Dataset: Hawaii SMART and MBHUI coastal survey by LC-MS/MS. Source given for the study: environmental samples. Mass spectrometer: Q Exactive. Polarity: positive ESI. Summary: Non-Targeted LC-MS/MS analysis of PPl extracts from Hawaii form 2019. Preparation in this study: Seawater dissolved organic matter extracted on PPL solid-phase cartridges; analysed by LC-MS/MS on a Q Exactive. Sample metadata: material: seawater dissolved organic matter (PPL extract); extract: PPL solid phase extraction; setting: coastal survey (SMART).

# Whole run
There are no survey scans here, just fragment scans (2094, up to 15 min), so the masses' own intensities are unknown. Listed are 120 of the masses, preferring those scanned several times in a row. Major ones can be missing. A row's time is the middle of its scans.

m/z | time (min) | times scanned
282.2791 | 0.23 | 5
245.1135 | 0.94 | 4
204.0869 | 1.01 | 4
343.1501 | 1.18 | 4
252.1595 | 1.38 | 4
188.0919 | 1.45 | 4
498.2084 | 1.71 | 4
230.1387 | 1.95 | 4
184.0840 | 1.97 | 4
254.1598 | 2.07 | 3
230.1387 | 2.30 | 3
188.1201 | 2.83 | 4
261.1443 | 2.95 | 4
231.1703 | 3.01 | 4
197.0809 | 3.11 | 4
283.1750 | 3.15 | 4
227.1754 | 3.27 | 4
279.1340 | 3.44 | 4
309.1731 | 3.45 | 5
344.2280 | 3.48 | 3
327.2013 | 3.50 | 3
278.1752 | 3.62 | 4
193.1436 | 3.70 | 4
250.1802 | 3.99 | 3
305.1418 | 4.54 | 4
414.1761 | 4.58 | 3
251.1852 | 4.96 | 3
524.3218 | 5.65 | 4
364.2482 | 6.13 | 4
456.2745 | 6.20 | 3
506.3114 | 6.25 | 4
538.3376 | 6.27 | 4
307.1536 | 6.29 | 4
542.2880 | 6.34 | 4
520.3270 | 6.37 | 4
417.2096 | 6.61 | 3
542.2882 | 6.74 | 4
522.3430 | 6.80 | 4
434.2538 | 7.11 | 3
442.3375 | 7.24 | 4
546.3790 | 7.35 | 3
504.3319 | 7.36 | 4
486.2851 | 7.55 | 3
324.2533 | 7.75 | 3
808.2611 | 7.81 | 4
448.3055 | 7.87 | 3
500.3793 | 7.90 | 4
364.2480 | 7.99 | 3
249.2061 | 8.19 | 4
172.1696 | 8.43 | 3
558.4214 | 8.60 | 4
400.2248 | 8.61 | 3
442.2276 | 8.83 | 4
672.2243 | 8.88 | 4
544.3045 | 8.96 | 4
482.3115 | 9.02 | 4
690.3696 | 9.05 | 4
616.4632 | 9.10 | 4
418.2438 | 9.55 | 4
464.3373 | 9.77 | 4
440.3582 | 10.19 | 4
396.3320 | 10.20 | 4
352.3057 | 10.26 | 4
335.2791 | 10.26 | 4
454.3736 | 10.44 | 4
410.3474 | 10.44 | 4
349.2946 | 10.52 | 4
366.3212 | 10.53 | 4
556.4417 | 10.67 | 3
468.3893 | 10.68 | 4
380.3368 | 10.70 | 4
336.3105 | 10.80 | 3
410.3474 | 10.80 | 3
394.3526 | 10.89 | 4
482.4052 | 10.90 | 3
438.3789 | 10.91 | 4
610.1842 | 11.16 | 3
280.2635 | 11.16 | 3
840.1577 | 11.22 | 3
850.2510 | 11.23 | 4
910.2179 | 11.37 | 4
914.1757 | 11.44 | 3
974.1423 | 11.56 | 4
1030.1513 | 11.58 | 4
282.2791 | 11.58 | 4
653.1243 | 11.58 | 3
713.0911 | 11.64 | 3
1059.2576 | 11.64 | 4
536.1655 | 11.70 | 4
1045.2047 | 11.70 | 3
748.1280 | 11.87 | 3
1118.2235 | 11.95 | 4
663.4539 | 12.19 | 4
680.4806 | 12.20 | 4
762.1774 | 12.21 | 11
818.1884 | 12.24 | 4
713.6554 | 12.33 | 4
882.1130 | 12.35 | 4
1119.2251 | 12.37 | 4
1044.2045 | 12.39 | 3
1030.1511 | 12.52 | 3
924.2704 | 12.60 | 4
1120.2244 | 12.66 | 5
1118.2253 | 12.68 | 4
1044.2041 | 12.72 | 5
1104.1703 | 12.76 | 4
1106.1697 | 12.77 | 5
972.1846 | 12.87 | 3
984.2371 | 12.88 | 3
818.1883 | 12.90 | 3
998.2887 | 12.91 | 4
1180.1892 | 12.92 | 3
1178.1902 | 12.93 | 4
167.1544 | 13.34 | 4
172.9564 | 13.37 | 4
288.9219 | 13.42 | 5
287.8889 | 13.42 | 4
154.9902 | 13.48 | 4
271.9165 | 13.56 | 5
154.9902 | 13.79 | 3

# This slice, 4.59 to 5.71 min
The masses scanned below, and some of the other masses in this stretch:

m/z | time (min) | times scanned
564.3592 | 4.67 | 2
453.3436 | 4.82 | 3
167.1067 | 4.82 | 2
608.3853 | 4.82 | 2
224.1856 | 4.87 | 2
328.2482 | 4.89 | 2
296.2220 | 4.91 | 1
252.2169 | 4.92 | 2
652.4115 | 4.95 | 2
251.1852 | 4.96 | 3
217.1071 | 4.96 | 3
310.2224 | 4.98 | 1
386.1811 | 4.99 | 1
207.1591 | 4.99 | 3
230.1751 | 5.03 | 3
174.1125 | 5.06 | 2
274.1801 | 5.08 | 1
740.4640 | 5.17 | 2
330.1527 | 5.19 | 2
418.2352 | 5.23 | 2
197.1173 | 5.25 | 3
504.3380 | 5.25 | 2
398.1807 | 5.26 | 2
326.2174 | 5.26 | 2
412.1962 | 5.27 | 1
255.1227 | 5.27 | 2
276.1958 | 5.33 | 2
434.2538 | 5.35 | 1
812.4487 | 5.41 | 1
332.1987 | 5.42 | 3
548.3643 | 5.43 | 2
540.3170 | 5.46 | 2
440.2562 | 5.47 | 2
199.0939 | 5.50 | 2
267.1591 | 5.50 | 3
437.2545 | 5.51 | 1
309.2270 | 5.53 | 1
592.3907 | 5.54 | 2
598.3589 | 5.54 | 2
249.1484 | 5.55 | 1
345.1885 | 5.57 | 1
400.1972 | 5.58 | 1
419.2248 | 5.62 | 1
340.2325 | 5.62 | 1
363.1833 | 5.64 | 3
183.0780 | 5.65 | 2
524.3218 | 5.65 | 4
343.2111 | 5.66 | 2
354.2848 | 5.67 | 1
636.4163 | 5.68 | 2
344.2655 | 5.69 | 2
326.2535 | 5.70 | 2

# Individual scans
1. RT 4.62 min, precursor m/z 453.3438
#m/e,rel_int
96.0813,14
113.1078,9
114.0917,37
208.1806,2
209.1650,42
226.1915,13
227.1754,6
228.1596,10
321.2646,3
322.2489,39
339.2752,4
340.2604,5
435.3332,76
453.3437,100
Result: Ion formula C24H45N4O4+; adduct and structure open. Estimated probability 0.99. Likely class: Lactams.
Fragment ions: 453.3437: C24H45N4O4+ precursor | 435.3332: C24H43N4O3+ (loss of H2O) | 340.2604: C18H34N3O3+ (loss of C6H11NO) | 322.2489: C18H32N3O2+ (loss of C6H13NO2) | 228.1596: C12H22NO3+ | 227.1754: C12H23N2O2+ | 226.1915: C12H24N3O+ | 209.1650: C12H21N2O+ | 114.0917: C6H12NO+ | 113.1078: C6H13N2+ | 96.0813: C6H10N+

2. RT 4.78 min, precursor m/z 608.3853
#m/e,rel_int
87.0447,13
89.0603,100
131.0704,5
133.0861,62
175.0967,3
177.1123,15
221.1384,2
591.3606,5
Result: Tentative: HO-PEG13-OH (C26H54O14, [M+NH4]+), OCCOCCOCCOCCOCCOCCOCCOCCOCCOCCOCCOCCOCCO, or a close isomer.
Fragment ions: 221.1384: C10H21O5+ | 177.1123: C8H17O4+ | 133.0861: C6H13O3+ | 89.0603: C4H9O2+ | 87.0447: C4H7O2+

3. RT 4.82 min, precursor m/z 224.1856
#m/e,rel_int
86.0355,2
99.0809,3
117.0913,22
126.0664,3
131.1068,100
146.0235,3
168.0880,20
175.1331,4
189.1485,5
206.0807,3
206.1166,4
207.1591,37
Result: Ion C10H26NO4+, likely [M+NH4]+ of C10H22O4; structure open. Estimated probability 0.92. Likely class: Organooxygen compounds.
Possible structures for C10H22O4 [M+NH4]+ (probability): 3-[3-(3-methoxypropoxy)propoxy]propan-1-ol, COCCCOCCCOCCCO 0.09 | COCC(C)OCC(C)OCC(C)O 0.04 | other 0.87
Fragment ions: 207.1591: C10H23O4+ (loss of NH3) | 189.1485: C10H21O3+ (loss of H2O + NH3) | 131.1068: C7H15O2+ | 117.0913: C6H13O2+

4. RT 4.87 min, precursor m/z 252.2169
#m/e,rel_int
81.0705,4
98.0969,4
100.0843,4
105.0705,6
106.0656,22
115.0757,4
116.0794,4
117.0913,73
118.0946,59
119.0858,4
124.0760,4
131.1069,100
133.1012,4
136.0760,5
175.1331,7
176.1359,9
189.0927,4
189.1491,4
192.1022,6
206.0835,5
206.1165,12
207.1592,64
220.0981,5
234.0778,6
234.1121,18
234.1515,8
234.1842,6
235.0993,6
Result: Ion C12H30NO4+, likely [M+NH4]+ of C12H26O4; structure open. Estimated probability 0.87. Likely class: Organooxygen compounds. A better scan would help confirm this.
Fragment ions: 207.1592: C10H23O4+ (loss of C2H7N) | 175.1331: C9H19O3+ | 131.1069: C7H15O2+ | 119.0858: C9H11+ | 117.0913: C6H13O2+ | 115.0757: C6H11O2+ | 105.0705: C8H9+ | 81.0705: C6H9+

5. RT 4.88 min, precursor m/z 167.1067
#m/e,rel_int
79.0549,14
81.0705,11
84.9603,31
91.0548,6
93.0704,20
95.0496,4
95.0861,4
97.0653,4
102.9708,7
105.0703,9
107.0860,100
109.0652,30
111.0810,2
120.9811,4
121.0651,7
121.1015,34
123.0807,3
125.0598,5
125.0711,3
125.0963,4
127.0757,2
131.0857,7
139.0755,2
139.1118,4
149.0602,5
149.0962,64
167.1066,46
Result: Ion formula C10H15O2+; adduct and structure open. Estimated probability 1.00.
Fragment ions: 167.1066: C10H15O2+ precursor | 149.0962: C10H13O+ (loss of H2O) | 139.1118: C9H15O+ (loss of CO) | 131.0857: C10H11+ (loss of 2 H2O) | 125.0963: C8H13O+ (loss of C2H2O) | 125.0598: C7H9O2+ (loss of C3H6) | 121.1015: C9H13+ (loss of CH2O2) | 121.0651: C8H9O+ (loss of C2H6O) | 109.0652: C7H9O+ (loss of C3H6O) | 107.0860: C8H11+ (loss of C2H4O2) | 105.0703: C8H9+ (loss of C2H6O2) | 97.0653: C6H9O+ (loss of C4H6O) | 93.0704: C7H9+ (loss of C3H6O2) | 91.0548: C7H7+ (loss of C3H8O2) | 81.0705: C6H9+ (loss of C4H6O2) | 79.0549: C6H7+ (loss of C4H8O2)

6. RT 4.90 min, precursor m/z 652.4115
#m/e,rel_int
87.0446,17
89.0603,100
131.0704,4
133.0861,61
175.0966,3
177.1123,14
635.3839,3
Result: Formula C28H58O15, ion [M+NH4]+. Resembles HO-PEG14-OH (C(O)COCCOCCOCCOCCOCCOCCOCCOCCOCCOCCOCCOCCOCCO) but not peak for peak; possibly an isomer.
Fragment ions: 177.1123: C8H17O4+ | 175.0966: C8H15O4+ | 133.0861: C6H13O3+ | 131.0704: C6H11O3+ | 89.0603: C4H9O2+ | 87.0446: C4H7O2+

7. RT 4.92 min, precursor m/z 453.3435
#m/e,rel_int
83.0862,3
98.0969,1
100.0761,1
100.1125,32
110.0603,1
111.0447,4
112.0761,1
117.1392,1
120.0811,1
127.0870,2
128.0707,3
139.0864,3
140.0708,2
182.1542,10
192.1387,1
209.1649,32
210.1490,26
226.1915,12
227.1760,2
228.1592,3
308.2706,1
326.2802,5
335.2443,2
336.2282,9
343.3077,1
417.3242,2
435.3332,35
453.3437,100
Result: Ion formula C24H45N4O4+; adduct and structure open. Estimated probability 1.00. Likely class: Lactams.
Fragment ions: 453.3437: C24H45N4O4+ precursor | 435.3332: C24H43N4O3+ (loss of H2O) | 417.3242: C24H41N4O2+ (loss of 2 H2O) | 336.2282: C18H30N3O3+ (loss of C6H15NO) | 335.2443: C18H31N4O2+ (loss of C6H14O2) | 326.2802: C18H36N3O2+ (loss of C6H9NO2) | 228.1592: C12H22NO3+ | 227.1760: C12H23N2O2+ | 226.1915: C12H24N3O+ | 210.1490: C12H20NO2+ | 209.1649: C12H21N2O+ | 182.1542: C11H20NO+ | 140.0708: C7H10NO2+ | 139.0864: C7H11N2O+ | 128.0707: C6H10NO2+ | 127.0870: C6H11N2O+ | 111.0447: C6H7O2+ | 100.1125: C6H14N+ | 83.0862: C6H11+

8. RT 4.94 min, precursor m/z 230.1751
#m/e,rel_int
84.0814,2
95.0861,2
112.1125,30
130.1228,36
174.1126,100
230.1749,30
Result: Likely Icaridin, CCC(C)OC(=O)N1CCCCC1CCO (C12H23NO3, [M+H]+). Estimated probability 0.81. Likely class: Piperidines.
Possible structures for C12H23NO3 [M+H]+ (probability): Icaridin, CCC(C)OC(=O)N1CCCCC1CCO 0.81 | other 0.19
Fragment ions: 230.1749: C12H24NO3+ precursor | 174.1126: C8H16NO3+ (*OC(=O)N1CCCCC1CCO) | 130.1228: C7H16NO+ (*N1CCCCC1CCO) | 112.1125: C7H14N+ (loss of C5H10O3)

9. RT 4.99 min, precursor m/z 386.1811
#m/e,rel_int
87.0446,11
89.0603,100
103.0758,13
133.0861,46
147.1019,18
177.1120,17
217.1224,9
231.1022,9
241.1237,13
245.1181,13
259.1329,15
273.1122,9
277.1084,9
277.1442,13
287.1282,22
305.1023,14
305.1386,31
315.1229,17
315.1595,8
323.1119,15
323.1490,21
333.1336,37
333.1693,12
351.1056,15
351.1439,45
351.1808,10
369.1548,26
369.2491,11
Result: Ion C18H28NO8+, likely [M+NH4]+ of C18H24O8; structure open. Estimated probability 0.98.
Fragment ions: 369.1548: C18H25O8+ (loss of NH3) | 351.1439: C18H23O7+ (loss of H2O + NH3) | 333.1336: C18H21O6+ (loss of 2 H2O + NH3) | 323.1490: C17H23O6+ (loss of CH5NO2) | 315.1229: C18H19O5+ | 305.1386: C17H21O5+ | 305.1023: C16H17O6+ | 287.1282: C17H19O4+ | 277.1442: C16H21O4+ (loss of C2H7NO4) | 277.1084: C15H17O5+ | 273.1122: C16H17O4+ | 259.1329: C16H19O3+ | 245.1181: C15H17O3+ | 241.1237: C16H17O2+ | 217.1224: C14H17O2+ (loss of C4H11NO6) | 177.1120: C8H17O4+ | 147.1019: C7H15O3+ | 133.0861: C6H13O3+ | 103.0758: C5H11O2+ | 89.0603: C4H9O2+ | 87.0446: C4H7O2+

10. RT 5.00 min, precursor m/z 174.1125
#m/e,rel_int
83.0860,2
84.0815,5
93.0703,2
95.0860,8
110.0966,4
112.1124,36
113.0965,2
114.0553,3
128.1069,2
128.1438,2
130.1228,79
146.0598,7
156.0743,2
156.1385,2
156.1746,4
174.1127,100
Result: Ion formula C8H16NO3+; adduct and structure open. Possibly formed in the source. Estimated probability 1.00.
Fragment ions: 174.1127: C8H16NO3+ precursor | 130.1228: C7H16NO+ (loss of CO2) | 112.1124: C7H14N+ (loss of CH2O3) | 110.0966: C7H12N+ (loss of CH2O2 + H2O) | 95.0860: C7H11+ (loss of CH5NO3) | 84.0815: C5H10N+ (loss of C3H6O3)

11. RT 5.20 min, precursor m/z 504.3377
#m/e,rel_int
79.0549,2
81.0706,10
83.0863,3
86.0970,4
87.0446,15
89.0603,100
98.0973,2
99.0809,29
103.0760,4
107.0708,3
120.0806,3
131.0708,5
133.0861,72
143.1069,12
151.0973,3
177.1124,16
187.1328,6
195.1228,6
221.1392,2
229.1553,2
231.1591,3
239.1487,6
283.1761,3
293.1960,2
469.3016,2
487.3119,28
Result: Ion C22H50NO11+, likely [M+NH4]+ of C22H46O11; structure open. Estimated probability 0.99. Likely class: Organooxygen compounds.
Fragment ions: 487.3119: C22H47O11+ (loss of NH3) | 239.1487: C10H23O6+ | 195.1228: C8H19O5+ | 187.1328: C10H19O3+ | 177.1124: C8H17O4+ | 143.1069: C8H15O2+ | 133.0861: C6H13O3+ | 131.0708: C6H11O3+ | 99.0809: C6H11O+ | 89.0603: C4H9O2+ | 87.0446: C4H7O2+ | 81.0706: C6H9+

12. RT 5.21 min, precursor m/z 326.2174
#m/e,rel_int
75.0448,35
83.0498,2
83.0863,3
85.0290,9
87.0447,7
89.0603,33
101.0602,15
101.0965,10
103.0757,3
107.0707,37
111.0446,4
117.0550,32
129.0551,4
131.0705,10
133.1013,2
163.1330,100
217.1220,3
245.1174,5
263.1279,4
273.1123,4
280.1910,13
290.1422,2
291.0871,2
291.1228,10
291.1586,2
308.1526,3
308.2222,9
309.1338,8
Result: Ion C14H32NO7+, likely [M+NH4]+ of C14H28O7; structure open. Estimated probability 0.97. Likely class: Organooxygen compounds.
Possible structures for C14H28O7 [M+NH4]+ (probability): CCCCOCCOCCOC1OC(C)C(O)C(O)C1O (in silico) 0.14 | CC(C)COCCOCCOC1OC(C)C(O)C(O)C1O 0.05 | other 0.81
Fragment ions: 163.1330: C8H19O3+ (loss of C6H13NO4) | 131.0705: C6H11O3+ | 129.0551: C6H9O3+ | 117.0550: C5H9O3+ | 107.0707: C4H11O3+ | 101.0965: C6H13O+ | 101.0602: C5H9O2+ | 89.0603: C4H9O2+ | 87.0447: C4H7O2+ | 85.0290: C4H5O2+ | 75.0448: C3H7O2+

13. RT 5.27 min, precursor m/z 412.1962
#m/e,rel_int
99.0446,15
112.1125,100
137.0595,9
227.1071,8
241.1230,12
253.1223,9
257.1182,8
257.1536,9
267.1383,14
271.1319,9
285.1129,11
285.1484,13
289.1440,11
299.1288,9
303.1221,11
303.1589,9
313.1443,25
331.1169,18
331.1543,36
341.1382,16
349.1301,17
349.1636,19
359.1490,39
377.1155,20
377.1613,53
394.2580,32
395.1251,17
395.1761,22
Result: Ion formula C20H30NO8+; adduct and structure open. Estimated probability 1.00.
Fragment ions: 377.1613: C20H25O7+ (loss of H2O + NH3) | 359.1490: C20H23O6+ (loss of 2 H2O + NH3) | 349.1301: C18H21O7+ | 341.1382: C20H21O5+ | 331.1543: C19H23O5+ | 313.1443: C19H21O4+ | 299.1288: C18H19O4+ | 289.1440: C17H21O4+ (loss of C3H9NO4) | 285.1484: C18H21O3+ | 285.1129: C17H17O4+ | 267.1383: C18H19O2+ | 257.1536: C17H21O2+ (loss of C3H9NO6) | 253.1223: C17H17O2+ | 137.0595: C8H9O2+ | 99.0446: C5H7O2+

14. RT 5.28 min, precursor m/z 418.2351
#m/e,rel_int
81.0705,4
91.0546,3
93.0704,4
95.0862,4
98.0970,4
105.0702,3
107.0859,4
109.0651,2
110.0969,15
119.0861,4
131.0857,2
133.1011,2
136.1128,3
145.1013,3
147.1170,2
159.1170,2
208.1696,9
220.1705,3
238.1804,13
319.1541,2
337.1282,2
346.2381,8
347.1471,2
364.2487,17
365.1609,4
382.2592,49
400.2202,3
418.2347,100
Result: Precursor loses HCl to 382.2592. Small ions: 145.1013 C11H13+, 136.1128 C9H14N+, 119.0861 C9H11+, 110.0969 C7H12N+, 107.0859 C8H11+, 105.0702 C8H9+, 98.0970 C6H12N+, 95.0862 C7H11+, 93.0704 C7H9+, 91.0546 C7H7+, 81.0705 C6H9+. No formula scored well. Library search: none.

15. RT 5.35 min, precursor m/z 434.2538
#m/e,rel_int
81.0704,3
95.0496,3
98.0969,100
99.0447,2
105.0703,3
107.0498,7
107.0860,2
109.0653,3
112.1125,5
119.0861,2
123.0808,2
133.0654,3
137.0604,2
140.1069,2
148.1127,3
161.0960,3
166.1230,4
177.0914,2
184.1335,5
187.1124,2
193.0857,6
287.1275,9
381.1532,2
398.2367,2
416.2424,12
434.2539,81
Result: Ion C24H36NO6+, likely [M+H]+ of C24H35NO6; structure open. Estimated probability 0.87.
Fragment ions: 434.2539: C24H36NO6+ precursor | 193.0857: C11H13O3+ | 184.1335: C10H18NO2+ | 112.1125: C7H14N+ | 107.0498: C7H7O+ | 98.0969: C6H12N+

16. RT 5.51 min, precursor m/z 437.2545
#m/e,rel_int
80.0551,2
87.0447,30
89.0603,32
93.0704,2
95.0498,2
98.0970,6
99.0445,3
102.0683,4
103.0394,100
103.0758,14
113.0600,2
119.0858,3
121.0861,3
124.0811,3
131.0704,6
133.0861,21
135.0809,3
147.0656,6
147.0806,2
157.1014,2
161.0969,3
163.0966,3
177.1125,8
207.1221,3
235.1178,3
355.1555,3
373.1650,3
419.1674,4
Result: Small ions: 147.0656 C6H11O4+, 133.0861 C6H13O3+, 131.0704 C6H11O3+, 103.0758 C5H11O2+, 103.0394 C4H7O3+, 98.0970 C6H12N+, 89.0603 C4H9O2+, 87.0447 C4H7O2+. Possible markers: 133.0861 (polyethylene glycol unit), 89.0603 (polyethylene glycol unit). Tentative formulas, best first: C24H37O7+, score 0.26. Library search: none.

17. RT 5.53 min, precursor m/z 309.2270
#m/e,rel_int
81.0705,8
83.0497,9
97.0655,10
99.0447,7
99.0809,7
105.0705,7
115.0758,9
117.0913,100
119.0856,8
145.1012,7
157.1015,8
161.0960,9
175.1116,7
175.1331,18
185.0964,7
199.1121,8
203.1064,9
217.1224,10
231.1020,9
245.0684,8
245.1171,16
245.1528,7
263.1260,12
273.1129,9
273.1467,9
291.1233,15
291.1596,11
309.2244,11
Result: Ion C15H33O6+, likely [M+H]+ of C15H32O6; structure open. Estimated probability 0.98.
Fragment ions: 309.2244: C15H33O6+ precursor | 175.1331: C9H19O3+ (loss of C6H14O3) | 161.0960: C11H13O+ | 157.1015: C12H13+ | 145.1012: C11H13+ | 119.0856: C9H11+ | 117.0913: C6H13O2+ (loss of C9H20O4) | 115.0758: C6H11O2+ | 105.0705: C8H9+ | 99.0809: C6H11O+ | 99.0447: C5H7O2+ | 97.0655: C6H9O+ | 83.0497: C5H7O+ | 81.0705: C6H9+

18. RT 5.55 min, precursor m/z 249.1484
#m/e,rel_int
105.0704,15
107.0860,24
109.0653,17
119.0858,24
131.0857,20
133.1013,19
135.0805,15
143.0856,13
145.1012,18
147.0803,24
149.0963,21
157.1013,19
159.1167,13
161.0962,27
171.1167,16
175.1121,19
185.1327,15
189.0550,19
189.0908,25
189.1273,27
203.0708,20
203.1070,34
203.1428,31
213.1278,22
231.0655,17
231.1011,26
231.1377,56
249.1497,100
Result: Ion C15H21O3+, likely [M+H]+ of C15H20O3; structure open. Estimated probability 0.97.
Possible structures for C15H20O3 [M+H]+ (probability): parthenolide, C=C1C(=O)OC2C1CCC(C)=CCCC1(C)OC21 0.06 | CC1=C2CC3OC3(C)C2CC2C(C1)OC(=O)C2C 0.04 | other 0.90
Fragment ions: 249.1497: C15H21O3+ precursor | 231.1377: C15H19O2+ (loss of H2O) | 213.1278: C15H17O+ (loss of 2 H2O) | 203.1428: C14H19O+ (loss of CH2O2) | 203.1070: C13H15O2+ (loss of C2H6O) | 189.1273: C13H17O+ (loss of C2H4O2) | 189.0908: C12H13O2+ (loss of C3H8O) | 185.1327: C14H17+ (loss of CH2O2 + H2O) | 175.1121: C12H15O+ (loss of C3H6O2) | 171.1167: C13H15+ (loss of C2H6O3) | 161.0962: C11H13O+ (loss of C4H8O2) | 159.1167: C12H15+ (loss of C3H6O3) | 157.1013: C12H13+ (loss of C3H8O3) | 149.0963: C10H13O+ (loss of C5H8O2) | 147.0803: C10H11O+ (loss of C5H10O2) | 145.1012: C11H13+ (loss of C4H8O3) | 143.0856: C11H11+ (loss of C4H10O3) | 135.0805: C9H11O+ (loss of C6H10O2) | 133.1013: C10H13+ (loss of C5H8O3) | 131.0857: C10H11+ (loss of C5H10O3) | 119.0858: C9H11+ (loss of C6H10O3) | 109.0653: C7H9O+ (loss of C8H12O2) | 107.0860: C8H11+ (loss of C7H10O3) | 105.0704: C8H9+ (loss of C7H12O3)

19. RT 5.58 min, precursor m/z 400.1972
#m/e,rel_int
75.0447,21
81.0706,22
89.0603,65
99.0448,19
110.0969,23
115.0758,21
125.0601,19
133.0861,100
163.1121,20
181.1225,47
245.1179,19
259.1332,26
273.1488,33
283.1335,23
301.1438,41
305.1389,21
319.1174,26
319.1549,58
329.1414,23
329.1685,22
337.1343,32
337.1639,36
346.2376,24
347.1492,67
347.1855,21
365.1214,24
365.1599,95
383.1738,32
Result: Ion formula C19H30NO8+; adduct and structure open. Estimated probability 1.00.
Fragment ions: 365.1599: C19H25O7+ (loss of H2O + NH3) | 347.1492: C19H23O6+ (loss of 2 H2O + NH3) | 319.1549: C18H23O5+ | 305.1389: C17H21O5+ | 301.1438: C18H21O4+ | 283.1335: C18H19O3+ | 273.1488: C17H21O3+ | 259.1332: C16H19O3+ | 181.1225: C11H17O2+ | 163.1121: C11H15O+ | 133.0861: C6H13O3+ | 125.0601: C7H9O2+ | 115.0758: C6H11O2+ | 99.0448: C5H7O2+ | 89.0603: C4H9O2+ | 81.0706: C6H9+ | 75.0447: C3H7O2+

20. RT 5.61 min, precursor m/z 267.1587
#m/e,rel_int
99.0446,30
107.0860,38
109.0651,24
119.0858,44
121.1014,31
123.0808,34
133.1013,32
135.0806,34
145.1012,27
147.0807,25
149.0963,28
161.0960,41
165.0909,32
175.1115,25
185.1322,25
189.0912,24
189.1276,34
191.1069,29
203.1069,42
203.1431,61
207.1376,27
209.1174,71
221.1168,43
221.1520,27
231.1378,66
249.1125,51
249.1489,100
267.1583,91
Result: Ion formula C15H23O4+; adduct and structure open. Estimated probability 1.00.
Fragment ions: 267.1583: C15H23O4+ precursor | 249.1489: C15H21O3+ (loss of H2O) | 231.1378: C15H19O2+ (loss of 2 H2O) | 209.1174: C12H17O3+ (loss of C3H6O) | 207.1376: C13H19O2+ (loss of C2H4O2) | 203.1431: C14H19O+ (loss of CH2O2 + H2O) | 203.1069: C13H15O2+ | 191.1069: C12H15O2+ (loss of C3H8O2) | 189.1276: C13H17O+ (loss of C2H6O3) | 189.0912: C12H13O2+ | 185.1322: C14H17+ | 175.1115: C12H15O+ (loss of C3H8O3) | 165.0909: C10H13O2+ (loss of C5H10O2) | 161.0960: C11H13O+ (loss of C4H10O3) | 149.0963: C10H13O+ (loss of C5H10O3) | 147.0807: C10H11O+ (loss of C5H12O3) | 145.1012: C11H13+ (loss of C4H10O4) | 135.0806: C9H11O+ (loss of C6H12O3) | 133.1013: C10H13+ (loss of C5H10O4) | 123.0808: C8H11O+ (loss of C7H12O3) | 121.1014: C9H13+ (loss of C6H10O4) | 119.0858: C9H11+ (loss of C6H12O4) | 109.0651: C7H9O+ (loss of C8H14O3) | 107.0860: C8H11+ (loss of C7H12O4) | 99.0446: C5H7O2+ (loss of C10H16O2)

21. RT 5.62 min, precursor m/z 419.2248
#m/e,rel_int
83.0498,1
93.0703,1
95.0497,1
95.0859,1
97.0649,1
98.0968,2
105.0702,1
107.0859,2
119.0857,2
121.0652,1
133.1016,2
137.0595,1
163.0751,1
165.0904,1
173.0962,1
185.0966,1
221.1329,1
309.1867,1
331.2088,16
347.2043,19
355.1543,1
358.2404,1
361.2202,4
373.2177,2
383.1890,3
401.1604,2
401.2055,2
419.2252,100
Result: Small ions: 133.1016 C10H13+, 121.0652 C8H9O+, 119.0857 C9H11+, 107.0859 C8H11+, 105.0702 C8H9+, 98.0968 C6H12N+, 97.0649 C6H9O+, 95.0859 C7H11+, 95.0497 C6H7O+, 93.0703 C7H9+, 83.0498 C5H7O+. No formula scored well. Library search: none.

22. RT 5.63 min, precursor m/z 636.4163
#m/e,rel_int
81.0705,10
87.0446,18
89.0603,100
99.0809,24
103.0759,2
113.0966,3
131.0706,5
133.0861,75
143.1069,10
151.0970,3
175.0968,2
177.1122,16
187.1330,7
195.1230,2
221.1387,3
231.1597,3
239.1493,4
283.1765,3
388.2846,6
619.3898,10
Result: Ion C28H62NO14+, likely [M+NH4]+ of C28H58O14; structure open. Estimated probability 0.99.
Fragment ions: 619.3898: C28H59O14+ (loss of NH3) | 187.1330: C10H19O3+ | 177.1122: C8H17O4+ | 143.1069: C8H15O2+ | 133.0861: C6H13O3+ | 131.0706: C6H11O3+ | 99.0809: C6H11O+ | 89.0603: C4H9O2+ | 87.0446: C4H7O2+ | 81.0705: C6H9+

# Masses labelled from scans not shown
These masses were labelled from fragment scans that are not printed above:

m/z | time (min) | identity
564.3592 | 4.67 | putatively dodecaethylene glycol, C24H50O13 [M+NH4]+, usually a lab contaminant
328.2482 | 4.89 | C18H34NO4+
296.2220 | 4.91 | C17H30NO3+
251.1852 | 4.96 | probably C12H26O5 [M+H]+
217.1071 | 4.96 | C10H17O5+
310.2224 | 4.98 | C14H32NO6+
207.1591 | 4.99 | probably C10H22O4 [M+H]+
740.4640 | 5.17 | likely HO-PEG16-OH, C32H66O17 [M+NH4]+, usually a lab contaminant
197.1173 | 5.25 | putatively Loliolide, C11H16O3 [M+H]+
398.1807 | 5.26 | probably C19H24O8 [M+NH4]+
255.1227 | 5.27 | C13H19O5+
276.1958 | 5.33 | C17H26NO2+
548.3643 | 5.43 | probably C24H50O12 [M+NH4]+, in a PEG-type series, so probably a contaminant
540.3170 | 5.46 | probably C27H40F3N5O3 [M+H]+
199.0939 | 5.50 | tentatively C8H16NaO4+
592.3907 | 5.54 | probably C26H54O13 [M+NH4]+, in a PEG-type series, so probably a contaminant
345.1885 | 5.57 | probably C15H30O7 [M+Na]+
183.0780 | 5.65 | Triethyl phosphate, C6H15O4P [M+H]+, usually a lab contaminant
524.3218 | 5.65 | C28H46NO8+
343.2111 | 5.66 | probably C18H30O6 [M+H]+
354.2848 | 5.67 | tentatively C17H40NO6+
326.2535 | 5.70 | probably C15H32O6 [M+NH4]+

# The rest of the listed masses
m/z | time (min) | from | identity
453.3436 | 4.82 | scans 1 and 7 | C24H45N4O4+
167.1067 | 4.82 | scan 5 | C10H15O2+
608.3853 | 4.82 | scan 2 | tentatively HO-PEG13-OH or an isomer, C26H54O14 [M+NH4]+, usually a lab contaminant
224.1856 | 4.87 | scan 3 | probably C10H22O4 [M+NH4]+
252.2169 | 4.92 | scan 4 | probably C12H26O4 [M+NH4]+
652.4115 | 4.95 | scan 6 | tentatively HO-PEG14-OH or an isomer, C28H58O15 [M+NH4]+, usually a lab contaminant
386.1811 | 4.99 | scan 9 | probably C18H24O8 [M+NH4]+
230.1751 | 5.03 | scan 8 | likely Icaridin, C12H23NO3 [M+H]+
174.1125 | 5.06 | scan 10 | C8H16NO3+
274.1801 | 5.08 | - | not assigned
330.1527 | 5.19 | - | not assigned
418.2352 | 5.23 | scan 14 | not assigned
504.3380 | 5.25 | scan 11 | probably C22H46O11 [M+NH4]+, in a PEG-type series, so probably a contaminant
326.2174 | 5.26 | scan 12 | probably C14H28O7 [M+NH4]+
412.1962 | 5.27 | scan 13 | C20H30NO8+
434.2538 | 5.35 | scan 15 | probably C24H35NO6 [M+H]+
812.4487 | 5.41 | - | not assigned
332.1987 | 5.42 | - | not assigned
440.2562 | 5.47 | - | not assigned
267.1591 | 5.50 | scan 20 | C15H23O4+
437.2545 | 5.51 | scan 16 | not assigned
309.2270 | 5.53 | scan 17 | probably C15H32O6 [M+H]+
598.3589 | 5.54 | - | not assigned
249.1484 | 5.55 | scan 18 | probably C15H20O3 [M+H]+
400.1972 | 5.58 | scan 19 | C19H30NO8+
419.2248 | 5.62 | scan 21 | not assigned
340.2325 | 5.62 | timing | probably [M+NH4]+ of the molecule that gives 345.1885 (C15H30O7)
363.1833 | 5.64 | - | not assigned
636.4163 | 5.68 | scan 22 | probably C28H58O14 [M+NH4]+, in a PEG-type series, so probably a contaminant
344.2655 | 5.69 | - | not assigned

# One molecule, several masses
- At 5.57 min, 2 masses probably come from one molecule, C15H30O7: 345.1885 [M+Na]+ and 340.2325 [M+NH4]+.